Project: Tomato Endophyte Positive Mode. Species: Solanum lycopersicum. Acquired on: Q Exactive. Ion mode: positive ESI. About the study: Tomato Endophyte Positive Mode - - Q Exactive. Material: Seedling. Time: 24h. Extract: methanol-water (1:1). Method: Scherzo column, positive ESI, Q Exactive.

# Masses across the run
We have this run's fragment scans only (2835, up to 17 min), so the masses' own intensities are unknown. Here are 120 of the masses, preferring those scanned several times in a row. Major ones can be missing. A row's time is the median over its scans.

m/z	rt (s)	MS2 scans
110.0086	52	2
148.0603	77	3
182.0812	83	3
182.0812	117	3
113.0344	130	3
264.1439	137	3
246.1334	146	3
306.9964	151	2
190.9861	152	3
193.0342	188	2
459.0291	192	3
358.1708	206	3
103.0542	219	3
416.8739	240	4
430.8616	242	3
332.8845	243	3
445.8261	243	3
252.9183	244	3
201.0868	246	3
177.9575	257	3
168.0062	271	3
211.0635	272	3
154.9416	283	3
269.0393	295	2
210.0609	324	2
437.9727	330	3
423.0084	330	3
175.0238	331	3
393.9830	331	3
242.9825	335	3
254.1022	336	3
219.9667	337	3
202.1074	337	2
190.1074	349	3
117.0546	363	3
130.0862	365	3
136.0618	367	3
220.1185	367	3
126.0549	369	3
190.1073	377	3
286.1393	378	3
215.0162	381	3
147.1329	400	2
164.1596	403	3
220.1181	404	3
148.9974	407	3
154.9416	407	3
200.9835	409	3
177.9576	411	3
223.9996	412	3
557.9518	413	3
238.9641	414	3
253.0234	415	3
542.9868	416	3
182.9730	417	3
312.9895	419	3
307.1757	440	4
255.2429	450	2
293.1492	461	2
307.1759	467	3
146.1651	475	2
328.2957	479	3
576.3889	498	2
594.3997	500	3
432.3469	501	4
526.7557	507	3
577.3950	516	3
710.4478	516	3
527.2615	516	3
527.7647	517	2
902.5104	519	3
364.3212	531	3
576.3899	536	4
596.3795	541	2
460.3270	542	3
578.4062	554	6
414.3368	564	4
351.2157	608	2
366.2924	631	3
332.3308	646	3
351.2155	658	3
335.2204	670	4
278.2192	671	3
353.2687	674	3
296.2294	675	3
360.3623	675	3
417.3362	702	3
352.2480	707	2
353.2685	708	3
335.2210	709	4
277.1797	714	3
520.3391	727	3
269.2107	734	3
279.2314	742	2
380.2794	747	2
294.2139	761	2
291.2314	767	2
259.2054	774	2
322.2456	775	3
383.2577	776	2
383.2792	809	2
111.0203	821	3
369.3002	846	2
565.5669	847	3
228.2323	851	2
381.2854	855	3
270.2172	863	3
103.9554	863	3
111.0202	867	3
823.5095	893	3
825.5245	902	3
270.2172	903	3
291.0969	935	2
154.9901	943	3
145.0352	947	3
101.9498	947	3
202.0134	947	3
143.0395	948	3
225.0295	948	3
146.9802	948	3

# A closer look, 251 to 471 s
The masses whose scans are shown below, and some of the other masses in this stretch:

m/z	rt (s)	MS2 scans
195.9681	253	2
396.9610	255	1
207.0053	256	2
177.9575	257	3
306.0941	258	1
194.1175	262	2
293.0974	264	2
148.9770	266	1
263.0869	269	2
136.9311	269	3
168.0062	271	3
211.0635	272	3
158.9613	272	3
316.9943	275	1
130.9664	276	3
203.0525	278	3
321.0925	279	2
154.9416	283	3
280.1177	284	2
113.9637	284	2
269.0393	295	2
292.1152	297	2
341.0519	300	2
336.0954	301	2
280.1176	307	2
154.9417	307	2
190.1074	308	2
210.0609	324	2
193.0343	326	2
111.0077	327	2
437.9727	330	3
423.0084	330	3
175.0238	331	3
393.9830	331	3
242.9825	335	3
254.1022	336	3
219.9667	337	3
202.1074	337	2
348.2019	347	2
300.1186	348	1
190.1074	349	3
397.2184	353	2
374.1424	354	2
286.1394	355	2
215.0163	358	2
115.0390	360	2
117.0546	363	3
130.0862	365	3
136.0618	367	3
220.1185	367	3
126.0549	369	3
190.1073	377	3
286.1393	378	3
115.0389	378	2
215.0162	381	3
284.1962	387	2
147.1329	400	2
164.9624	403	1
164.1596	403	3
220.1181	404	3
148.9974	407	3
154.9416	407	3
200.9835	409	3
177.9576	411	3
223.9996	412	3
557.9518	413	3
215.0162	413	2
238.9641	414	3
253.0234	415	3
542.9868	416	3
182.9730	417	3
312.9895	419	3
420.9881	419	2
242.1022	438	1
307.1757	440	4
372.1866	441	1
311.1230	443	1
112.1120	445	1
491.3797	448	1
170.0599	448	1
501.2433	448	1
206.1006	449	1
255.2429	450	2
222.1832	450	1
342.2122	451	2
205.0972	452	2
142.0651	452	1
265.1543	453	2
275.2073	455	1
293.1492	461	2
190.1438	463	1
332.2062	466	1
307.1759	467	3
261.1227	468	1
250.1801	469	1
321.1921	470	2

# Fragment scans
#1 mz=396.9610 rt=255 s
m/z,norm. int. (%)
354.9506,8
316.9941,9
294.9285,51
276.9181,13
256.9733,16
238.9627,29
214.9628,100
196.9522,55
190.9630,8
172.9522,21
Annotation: Reads as inorganic or metal-containing ion.

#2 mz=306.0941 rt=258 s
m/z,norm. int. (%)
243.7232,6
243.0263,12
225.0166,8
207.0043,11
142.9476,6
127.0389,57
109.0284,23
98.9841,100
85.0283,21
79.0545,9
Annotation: Low-mass fragments fit 127.0389 C6H7O3+, 109.0284 C6H5O2+, 85.0283 C4H5O2+, 79.0545 C6H7+. Formula candidates: C10H21KNO7+, score 0.16; C13H17NNaO6+, score 0.12. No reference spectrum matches.

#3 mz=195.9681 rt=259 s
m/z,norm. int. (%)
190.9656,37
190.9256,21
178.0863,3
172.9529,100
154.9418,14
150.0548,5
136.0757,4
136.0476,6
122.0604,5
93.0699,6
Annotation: Reads as inorganic or metal-containing ion. This scan alone may not settle the call.

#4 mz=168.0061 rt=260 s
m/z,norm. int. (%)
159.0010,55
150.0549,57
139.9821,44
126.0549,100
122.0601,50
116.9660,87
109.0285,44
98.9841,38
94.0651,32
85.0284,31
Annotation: Low-mass fragments fit 85.0284 C4H5O2+. Formula: undetermined. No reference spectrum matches.

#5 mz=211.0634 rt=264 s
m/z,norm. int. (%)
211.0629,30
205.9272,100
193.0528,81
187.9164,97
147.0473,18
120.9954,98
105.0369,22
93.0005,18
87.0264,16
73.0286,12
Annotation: Ion C7H15O5S+, likely [M+H]+ of C7H14O5S; structure open.
Peak formulas, by exact mass: 211.0629 = precursor | 193.0528 = C7H13O4S+ | 147.0473 = C6H11O2S+ | 120.9954 = C3H5O3S+ | 105.0369 = C4H9OS+ | 93.0005 = C2H5O2S+ | 87.0264 = C4H7S+ | 73.0286 = C3H5O2+

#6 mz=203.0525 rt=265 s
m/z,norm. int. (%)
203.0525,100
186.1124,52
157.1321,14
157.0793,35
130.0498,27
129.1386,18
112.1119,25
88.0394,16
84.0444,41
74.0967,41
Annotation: Ion formula probably C6H12NaO6+. This scan alone may not settle the call. Some main peaks are unassigned, so the spectrum may be mixed.

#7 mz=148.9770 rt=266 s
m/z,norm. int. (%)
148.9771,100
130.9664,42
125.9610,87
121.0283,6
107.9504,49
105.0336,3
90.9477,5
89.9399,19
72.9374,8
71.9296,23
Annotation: Likely iron adduct ion: FeC2H7NO3+.

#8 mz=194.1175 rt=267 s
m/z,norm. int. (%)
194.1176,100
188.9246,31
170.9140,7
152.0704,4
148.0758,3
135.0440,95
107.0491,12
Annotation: [M]+ of C11H16NO2; best candidate, uncertain: (4-carboxyphenyl)methyl-trimethylazanium, C[N+](C)(C)Cc1ccc(C(=O)O)cc1.
Structure candidates for C11H16NO2 [M]+, most likely first: (4-carboxyphenyl)methyl-trimethylazanium, C[N+](C)(C)Cc1ccc(C(=O)O)cc1: 0.53 | (3-carboxyphenyl)methyl-trimethylazanium, C[N+](C)(C)Cc1cccc(C(=O)O)c1: 0.03 | other: 0.44
Peak formulas, by exact mass: 194.1176 = precursor | 135.0440 = C8H7O2+ | 107.0491 = C7H7O+

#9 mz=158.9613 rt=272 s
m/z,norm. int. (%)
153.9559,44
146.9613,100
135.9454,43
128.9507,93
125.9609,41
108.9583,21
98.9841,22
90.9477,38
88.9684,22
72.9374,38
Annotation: Reads as salt cluster ion.

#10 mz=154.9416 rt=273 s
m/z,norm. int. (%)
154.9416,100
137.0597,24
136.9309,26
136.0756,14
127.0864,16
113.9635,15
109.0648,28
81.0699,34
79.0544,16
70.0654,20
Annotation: Precursor loses H2O to 136.9309. Formula: undetermined. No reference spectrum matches.

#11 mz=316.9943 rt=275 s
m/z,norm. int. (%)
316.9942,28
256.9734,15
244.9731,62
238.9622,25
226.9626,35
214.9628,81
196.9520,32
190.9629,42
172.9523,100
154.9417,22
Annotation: Reads as inorganic or metal-containing ion.

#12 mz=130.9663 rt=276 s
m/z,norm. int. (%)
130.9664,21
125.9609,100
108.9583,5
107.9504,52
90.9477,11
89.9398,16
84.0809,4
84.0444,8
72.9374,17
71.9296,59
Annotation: Reads as inorganic or metal-containing ion.

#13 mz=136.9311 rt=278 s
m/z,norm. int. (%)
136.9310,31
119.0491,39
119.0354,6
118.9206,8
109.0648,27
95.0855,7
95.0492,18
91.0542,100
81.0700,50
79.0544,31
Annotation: Formula: undetermined. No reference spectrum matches.

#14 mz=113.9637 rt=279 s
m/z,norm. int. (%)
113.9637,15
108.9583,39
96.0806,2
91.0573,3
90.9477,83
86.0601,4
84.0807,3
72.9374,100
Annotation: Likely iron adduct ion: FeC2H4NO+.

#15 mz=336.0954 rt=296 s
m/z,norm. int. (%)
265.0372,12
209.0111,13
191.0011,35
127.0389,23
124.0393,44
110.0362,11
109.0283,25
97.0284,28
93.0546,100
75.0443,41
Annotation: The ion is C9H22NO10S+.
Peak formulas, by exact mass: 265.0372 = C9H13O7S+ | 209.0111 = C6H9O6S+ | 191.0011 = C6H7O5S+ | 127.0389 = C6H7O3+ | 110.0362 = C6H6O2+• | 109.0283 = C6H5O2+ | 97.0284 = C5H5O2+ | 93.0546 = C3H9O3+ | 75.0443 = C3H7O2+

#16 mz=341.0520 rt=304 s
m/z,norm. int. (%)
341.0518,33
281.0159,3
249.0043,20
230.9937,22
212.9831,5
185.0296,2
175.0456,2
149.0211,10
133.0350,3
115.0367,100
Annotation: [M+Na]+ of C9H18O10S; probably O=S(=O)(O)CC1OC(OCC(O)CO)C(O)C(O)C1O or a near isomer.
Peak formulas, by exact mass: 341.0518 = precursor | 249.0043 = C6H10NaO7S+ | 115.0367 = C3H8NaO3+

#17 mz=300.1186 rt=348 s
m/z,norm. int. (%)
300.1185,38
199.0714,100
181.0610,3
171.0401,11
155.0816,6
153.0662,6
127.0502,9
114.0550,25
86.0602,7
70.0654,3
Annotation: Ion C12H18N3O6+, likely [M+H]+ of C12H17N3O6; structure open.
Peak formulas, by exact mass: 300.1185 = precursor | 199.0714 = C8H11N2O4+ | 171.0401 = C6H7N2O4+ | 155.0816 = C7H11N2O2+ | 153.0662 = C7H9N2O2+ | 127.0502 = C5H7N2O2+ | 114.0550 = C5H8NO2+ | 86.0602 = C4H8NO+

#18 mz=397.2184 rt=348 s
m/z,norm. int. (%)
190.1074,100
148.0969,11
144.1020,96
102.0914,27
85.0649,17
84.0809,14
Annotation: Low-mass fragments fit 148.0969 C6H14NO3+, 144.1020 C7H14NO2+, 102.0914 C5H12NO+, 85.0649 C5H9O+, 84.0809 C5H10N+. Formula candidates: C16H33N2O9+, score 0.28. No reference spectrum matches.

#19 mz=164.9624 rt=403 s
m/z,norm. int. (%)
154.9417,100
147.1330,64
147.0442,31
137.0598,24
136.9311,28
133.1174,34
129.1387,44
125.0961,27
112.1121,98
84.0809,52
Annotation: Precursor loses C2H4 to 136.9311. Formula: undetermined. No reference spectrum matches.

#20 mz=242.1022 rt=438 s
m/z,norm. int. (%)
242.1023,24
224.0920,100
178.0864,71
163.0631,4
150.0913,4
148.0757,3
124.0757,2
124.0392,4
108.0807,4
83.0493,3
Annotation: Ion C11H16NO5+, likely [M+H]+ of C11H15NO5; structure open.
Structure candidates for C11H15NO5 [M+H]+, most likely first: CC(C)C(NC=C1C(=O)CCOC1=O)C(=O)O: 0.16 | CC(C)C(NC(=O)c1ccc(CO)o1)C(=O)O (in silico): 0.04 | other: 0.80
Peak formulas, by exact mass: 242.1023 = precursor | 224.0920 = C11H14NO4+ | 178.0864 = C10H12NO2+ | 150.0913 = C9H12NO+

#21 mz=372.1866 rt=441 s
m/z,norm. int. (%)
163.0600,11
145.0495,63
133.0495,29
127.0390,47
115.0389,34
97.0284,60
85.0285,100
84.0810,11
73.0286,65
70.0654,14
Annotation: Ion C14H30NO10+, likely [M+NH4]+ of C14H26O10; structure open.
Structure candidates for C14H26O10 [M+NH4]+, most likely first: CCCOC1OC(COC2OCC(O)C(O)C2O)C(O)C(O)C1O: 0.25 | CC(C)OC1OC(COC2OCC(O)C(O)C2O)C(O)C(O)C1O: 0.04 | other: 0.71
Peak formulas, by exact mass: 163.0600 = C6H11O5+ | 145.0495 = C6H9O4+ | 133.0495 = C5H9O4+ | 127.0390 = C6H7O3+ | 115.0389 = C5H7O3+ | 97.0284 = C5H5O2+ | 85.0285 = C4H5O2+ | 73.0286 = C3H5O2+

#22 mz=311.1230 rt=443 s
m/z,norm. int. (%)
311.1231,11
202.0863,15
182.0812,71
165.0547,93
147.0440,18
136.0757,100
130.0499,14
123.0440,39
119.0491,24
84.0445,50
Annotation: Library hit: Glutamyltyrosine; C14H18N2O6; [M+H]+; NC(CCC(=O)NC(Cc1ccc(O)cc1)C(=O)O)C(=O)O.
Peak formulas, by exact mass: 311.1231 = precursor | 202.0863 = C12H12NO2+ | 182.0812 = C9H12NO3+ (*NC(Cc1ccc(O)cc1)C(=O)O) | 165.0547 = C9H9O3+ (*C(Cc1ccc(O)cc1)C(=O)O) | 147.0440 = C9H7O2+ | 136.0757 = C8H10NO+ tyrosine immonium | 130.0499 = C5H8NO3+ (*C(=O)CCC(N)C(=O)O) | 123.0440 = C7H7O2+ | 119.0491 = C8H7O+ | 84.0445 = C4H6NO+

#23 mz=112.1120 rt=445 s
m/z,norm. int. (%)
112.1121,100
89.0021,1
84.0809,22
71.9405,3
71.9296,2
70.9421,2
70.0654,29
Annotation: The ion is C7H14N+. May be an in-source fragment.
Peak formulas, by exact mass: 112.1121 = precursor | 84.0809 = C5H10N+ | 70.0654 = C4H8N+

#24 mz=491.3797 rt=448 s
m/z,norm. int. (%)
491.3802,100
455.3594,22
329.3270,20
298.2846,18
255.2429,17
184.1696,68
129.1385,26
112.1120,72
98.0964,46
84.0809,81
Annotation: Ion C24H51N4O6+, likely [M+H]+ of C24H50N4O6; structure open.
Peak formulas, by exact mass: 491.3802 = precursor | 455.3594 = C24H47N4O4+ | 329.3270 = C18H41N4O+ | 298.2846 = C17H36N3O+ | 255.2429 = C15H31N2O+ | 184.1696 = C11H22NO+ | 129.1385 = C7H17N2+ | 112.1120 = C7H14N+ | 98.0964 = C6H12N+ | 84.0809 = C5H10N+

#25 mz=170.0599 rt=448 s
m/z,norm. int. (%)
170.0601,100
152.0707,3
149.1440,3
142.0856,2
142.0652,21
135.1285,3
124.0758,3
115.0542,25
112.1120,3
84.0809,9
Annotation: The ion is C11H8NO+.
Peak formulas, by exact mass: 170.0601 = precursor | 142.0652 = C10H8N+ | 115.0542 = C9H7+

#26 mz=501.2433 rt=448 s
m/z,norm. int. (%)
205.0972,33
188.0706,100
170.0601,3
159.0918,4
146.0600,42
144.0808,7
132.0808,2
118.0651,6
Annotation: Formula candidates: C23H37N2O10+, score 0.66. If C23H37N2O10+: assigned ions: 205.0972 C11H13N2O2+, 188.0706 C11H10NO2+, 159.0918 C10H11N2+, 146.0600 C9H8NO+, 144.0808 C10H10N+, 118.0651 C8H8N+. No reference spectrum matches.

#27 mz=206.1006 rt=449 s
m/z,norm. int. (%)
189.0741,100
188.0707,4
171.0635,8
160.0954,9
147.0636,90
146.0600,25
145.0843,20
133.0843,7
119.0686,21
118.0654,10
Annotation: The ion is C11H13N2O2+. The selected precursor is its M+1 isotope peak.

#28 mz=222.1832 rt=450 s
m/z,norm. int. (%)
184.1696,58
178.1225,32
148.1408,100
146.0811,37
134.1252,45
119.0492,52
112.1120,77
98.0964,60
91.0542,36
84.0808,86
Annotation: Low-mass fragments fit 112.1120 C7H14N+, 98.0964 C6H12N+, 91.0542 C7H7+, 84.0808 C5H10N+. Formula: undetermined. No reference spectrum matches.

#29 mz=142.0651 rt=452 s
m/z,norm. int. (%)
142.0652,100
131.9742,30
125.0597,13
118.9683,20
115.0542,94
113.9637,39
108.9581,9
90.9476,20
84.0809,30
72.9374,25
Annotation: The ion is C10H8N+.

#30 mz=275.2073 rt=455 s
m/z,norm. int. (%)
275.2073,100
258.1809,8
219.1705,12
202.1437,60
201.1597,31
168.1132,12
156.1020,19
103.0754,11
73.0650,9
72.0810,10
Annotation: Ion C12H27N4O3+, likely [M+H]+ of C12H26N4O3; structure open.
Peak formulas, by exact mass: 275.2073 = precursor | 258.1809 = C12H24N3O3+ | 219.1705 = C10H23N2O3+ | 202.1437 = C10H20NO3+ | 201.1597 = C10H21N2O2+ | 156.1020 = C8H14NO2+ | 103.0754 = C5H11O2+ | 73.0650 = C4H9O+ | 72.0810 = C4H10N+

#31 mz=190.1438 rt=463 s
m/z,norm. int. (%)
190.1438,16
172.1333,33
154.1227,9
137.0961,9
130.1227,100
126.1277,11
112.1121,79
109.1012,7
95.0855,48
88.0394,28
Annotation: Ion C9H20NO3+, likely [M+H]+ of C9H19NO3; structure open.
Structure candidates for C9H19NO3 [M+H]+, most likely first: CCCCCC(O)C(N)CC(=O)O (in silico): 0.19 | CCCCC(O)CC(N)CC(=O)O (in silico): 0.03 | other: 0.78
Peak formulas, by exact mass: 190.1438 = precursor | 172.1333 = C9H18NO2+ | 154.1227 = C9H16NO+ | 137.0961 = C9H13O+ | 130.1227 = C7H16NO+ | 126.1277 = C8H16N+ | 112.1121 = C7H14N+ | 109.1012 = C8H13+ | 95.0855 = C7H11+ | 88.0394 = C3H6NO2+

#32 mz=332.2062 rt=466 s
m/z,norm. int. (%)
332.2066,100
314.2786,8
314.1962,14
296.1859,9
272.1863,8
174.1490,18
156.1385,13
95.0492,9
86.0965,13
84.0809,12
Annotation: The ion is C16H30NO6+.
Peak formulas, by exact mass: 332.2066 = precursor | 314.1962 = C16H28NO5+ | 296.1859 = C16H26NO4+ | 272.1863 = C14H26NO4+ | 174.1490 = C9H20NO2+ | 156.1385 = C9H18NO+ | 95.0492 = C6H7O+ | 86.0965 = C5H12N+ | 84.0809 = C5H10N+

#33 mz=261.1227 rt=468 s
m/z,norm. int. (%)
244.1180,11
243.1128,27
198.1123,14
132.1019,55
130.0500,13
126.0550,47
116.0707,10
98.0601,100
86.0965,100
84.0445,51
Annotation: Ion formula probably C14H17N2O3+.
Peak formulas, by exact mass: 243.1128 = C14H15N2O2+ | 130.0500 = C5H8NO3+ | 126.0550 = C6H8NO2+ | 116.0707 = C5H10NO2+ | 98.0601 = C5H8NO+ | 86.0965 = C5H12N+ | 84.0445 = C4H6NO+

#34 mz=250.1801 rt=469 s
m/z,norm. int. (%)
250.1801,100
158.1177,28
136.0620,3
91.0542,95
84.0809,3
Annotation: The ion is C15H24NO2+.
Structure candidates, most likely first: C[N+](C)(CCCCCC(=O)O)Cc1ccccc1 as [M]+ (in silico): 0.09 | CCOC(=O)C[N+](CC)(CC)Cc1ccccc1 as [M]+ (in silico): 0.04 | 1-phenylmethoxy-3-piperidin-1-ylpropan-2-ol, OC(COCc1ccccc1)CN1CCCCC1 as [M+H]+: 0.04 | other: 0.83
Peak formulas, by exact mass: 250.1801 = precursor | 158.1177 = C8H16NO2+ | 91.0542 = C7H7+

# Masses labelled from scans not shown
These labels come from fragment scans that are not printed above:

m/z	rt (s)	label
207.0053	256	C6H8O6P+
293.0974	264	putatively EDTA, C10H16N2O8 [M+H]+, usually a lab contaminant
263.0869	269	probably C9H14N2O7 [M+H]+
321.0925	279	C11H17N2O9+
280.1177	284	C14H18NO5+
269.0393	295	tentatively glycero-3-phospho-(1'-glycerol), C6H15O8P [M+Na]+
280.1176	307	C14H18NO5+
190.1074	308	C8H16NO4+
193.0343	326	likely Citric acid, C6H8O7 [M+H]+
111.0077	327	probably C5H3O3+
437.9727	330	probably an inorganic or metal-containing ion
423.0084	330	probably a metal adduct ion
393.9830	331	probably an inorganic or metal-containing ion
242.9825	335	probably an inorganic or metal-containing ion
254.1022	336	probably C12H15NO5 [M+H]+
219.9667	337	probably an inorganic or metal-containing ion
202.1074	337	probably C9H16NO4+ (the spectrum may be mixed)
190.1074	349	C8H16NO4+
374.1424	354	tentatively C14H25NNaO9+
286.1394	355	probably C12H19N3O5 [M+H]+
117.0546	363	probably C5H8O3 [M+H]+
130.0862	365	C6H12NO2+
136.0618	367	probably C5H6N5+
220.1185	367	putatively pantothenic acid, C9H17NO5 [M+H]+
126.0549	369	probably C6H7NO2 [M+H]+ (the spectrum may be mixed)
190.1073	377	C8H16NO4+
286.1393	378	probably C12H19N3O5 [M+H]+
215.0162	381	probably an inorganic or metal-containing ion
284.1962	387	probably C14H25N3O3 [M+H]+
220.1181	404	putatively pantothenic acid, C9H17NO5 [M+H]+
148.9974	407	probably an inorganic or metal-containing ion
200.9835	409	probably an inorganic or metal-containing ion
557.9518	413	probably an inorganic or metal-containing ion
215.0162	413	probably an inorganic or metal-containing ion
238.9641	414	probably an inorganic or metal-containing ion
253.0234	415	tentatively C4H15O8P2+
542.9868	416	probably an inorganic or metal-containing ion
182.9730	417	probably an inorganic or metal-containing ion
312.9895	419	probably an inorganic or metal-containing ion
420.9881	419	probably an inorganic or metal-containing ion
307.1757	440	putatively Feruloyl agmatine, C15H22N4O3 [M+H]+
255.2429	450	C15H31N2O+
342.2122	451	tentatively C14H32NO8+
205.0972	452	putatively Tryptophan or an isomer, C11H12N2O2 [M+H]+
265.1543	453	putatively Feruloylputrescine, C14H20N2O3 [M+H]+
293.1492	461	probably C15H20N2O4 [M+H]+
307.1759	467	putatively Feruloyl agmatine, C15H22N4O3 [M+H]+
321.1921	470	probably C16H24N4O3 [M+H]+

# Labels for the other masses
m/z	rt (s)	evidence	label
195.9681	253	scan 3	probably an inorganic or metal-containing ion
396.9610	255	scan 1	probably an inorganic or metal-containing ion
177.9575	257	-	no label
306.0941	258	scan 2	no label
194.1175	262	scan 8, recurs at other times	tentatively (4-carboxyphenyl)methyl-trimethylazanium, C11H16NO2 [M]+, usually a lab contaminant (perhaps background, or a peak's tail)
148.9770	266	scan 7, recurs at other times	probably an iron adduct ion (perhaps background, or a peak's tail)
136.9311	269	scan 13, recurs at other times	no label (perhaps background, or a peak's tail)
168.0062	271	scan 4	no label
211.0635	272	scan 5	probably C7H14O5S [M+H]+
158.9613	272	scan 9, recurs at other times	probably a salt cluster ion (perhaps background, or a peak's tail)
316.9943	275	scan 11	probably an inorganic or metal-containing ion
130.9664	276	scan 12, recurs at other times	probably an inorganic or metal-containing ion (perhaps background, or a peak's tail)
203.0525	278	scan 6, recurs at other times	tentatively C6H12NaO6+ (the spectrum may be mixed) (perhaps background, or a peak's tail)
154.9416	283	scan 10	no label
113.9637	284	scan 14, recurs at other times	probably an iron adduct ion (perhaps background, or a peak's tail)
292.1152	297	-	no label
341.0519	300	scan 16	likely O=S(=O)(O)CC1OC(OCC(O)CO)C(O)C(O)C1O or an isomer, C9H18O10S [M+Na]+
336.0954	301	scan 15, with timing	probably [M+NH4]+ of the molecule that gives 341.0519 (likely O=S(=O)(O)CC1OC(OCC(O)CO)C(O)C(O)C1O or an isomer)
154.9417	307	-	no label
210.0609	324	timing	probably [M+NH4]+ of the molecule that gives 193.0343 (likely Citric acid)
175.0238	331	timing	probably [M+H-H2O]+ of the molecule that gives 193.0343 (likely Citric acid)
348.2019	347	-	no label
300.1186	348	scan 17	probably C12H17N3O6 [M+H]+
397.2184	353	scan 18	no label
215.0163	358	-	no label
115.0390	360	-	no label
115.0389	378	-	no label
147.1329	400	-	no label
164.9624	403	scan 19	no label
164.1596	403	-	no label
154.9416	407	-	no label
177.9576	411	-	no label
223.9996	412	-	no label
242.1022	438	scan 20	probably C11H15NO5 [M+H]+
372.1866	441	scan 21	probably C14H26O10 [M+NH4]+
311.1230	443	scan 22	putatively Glutamyltyrosine, C14H18N2O6 [M+H]+
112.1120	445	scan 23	C7H14N+
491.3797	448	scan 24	probably C24H50N4O6 [M+H]+
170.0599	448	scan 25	C11H8NO+
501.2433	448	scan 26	no label
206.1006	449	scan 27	perhaps an isotope peak of C11H13N2O2+
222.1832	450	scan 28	no label
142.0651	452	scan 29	probably C10H8N+
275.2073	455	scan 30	probably C12H26N4O3 [M+H]+
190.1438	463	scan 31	probably C9H19NO3 [M+H]+
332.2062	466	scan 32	C16H30NO6+
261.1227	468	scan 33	tentatively C14H17N2O3+
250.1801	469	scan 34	C15H24NO2+

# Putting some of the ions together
- At 300 s, 2 masses probably come from one molecule, likely O=S(=O)(O)CC1OC(OCC(O)CO)C(O)C(O)C1O or an isomer (C9H18O10S): 341.0519 [M+Na]+ and 336.0954 [M+NH4]+.
- At 326 s, 3 masses probably come from one molecule, likely Citric acid (C6H8O7): 193.0343 [M+H]+, 210.0609 [M+NH4]+ and 175.0238 [M+H-H2O]+.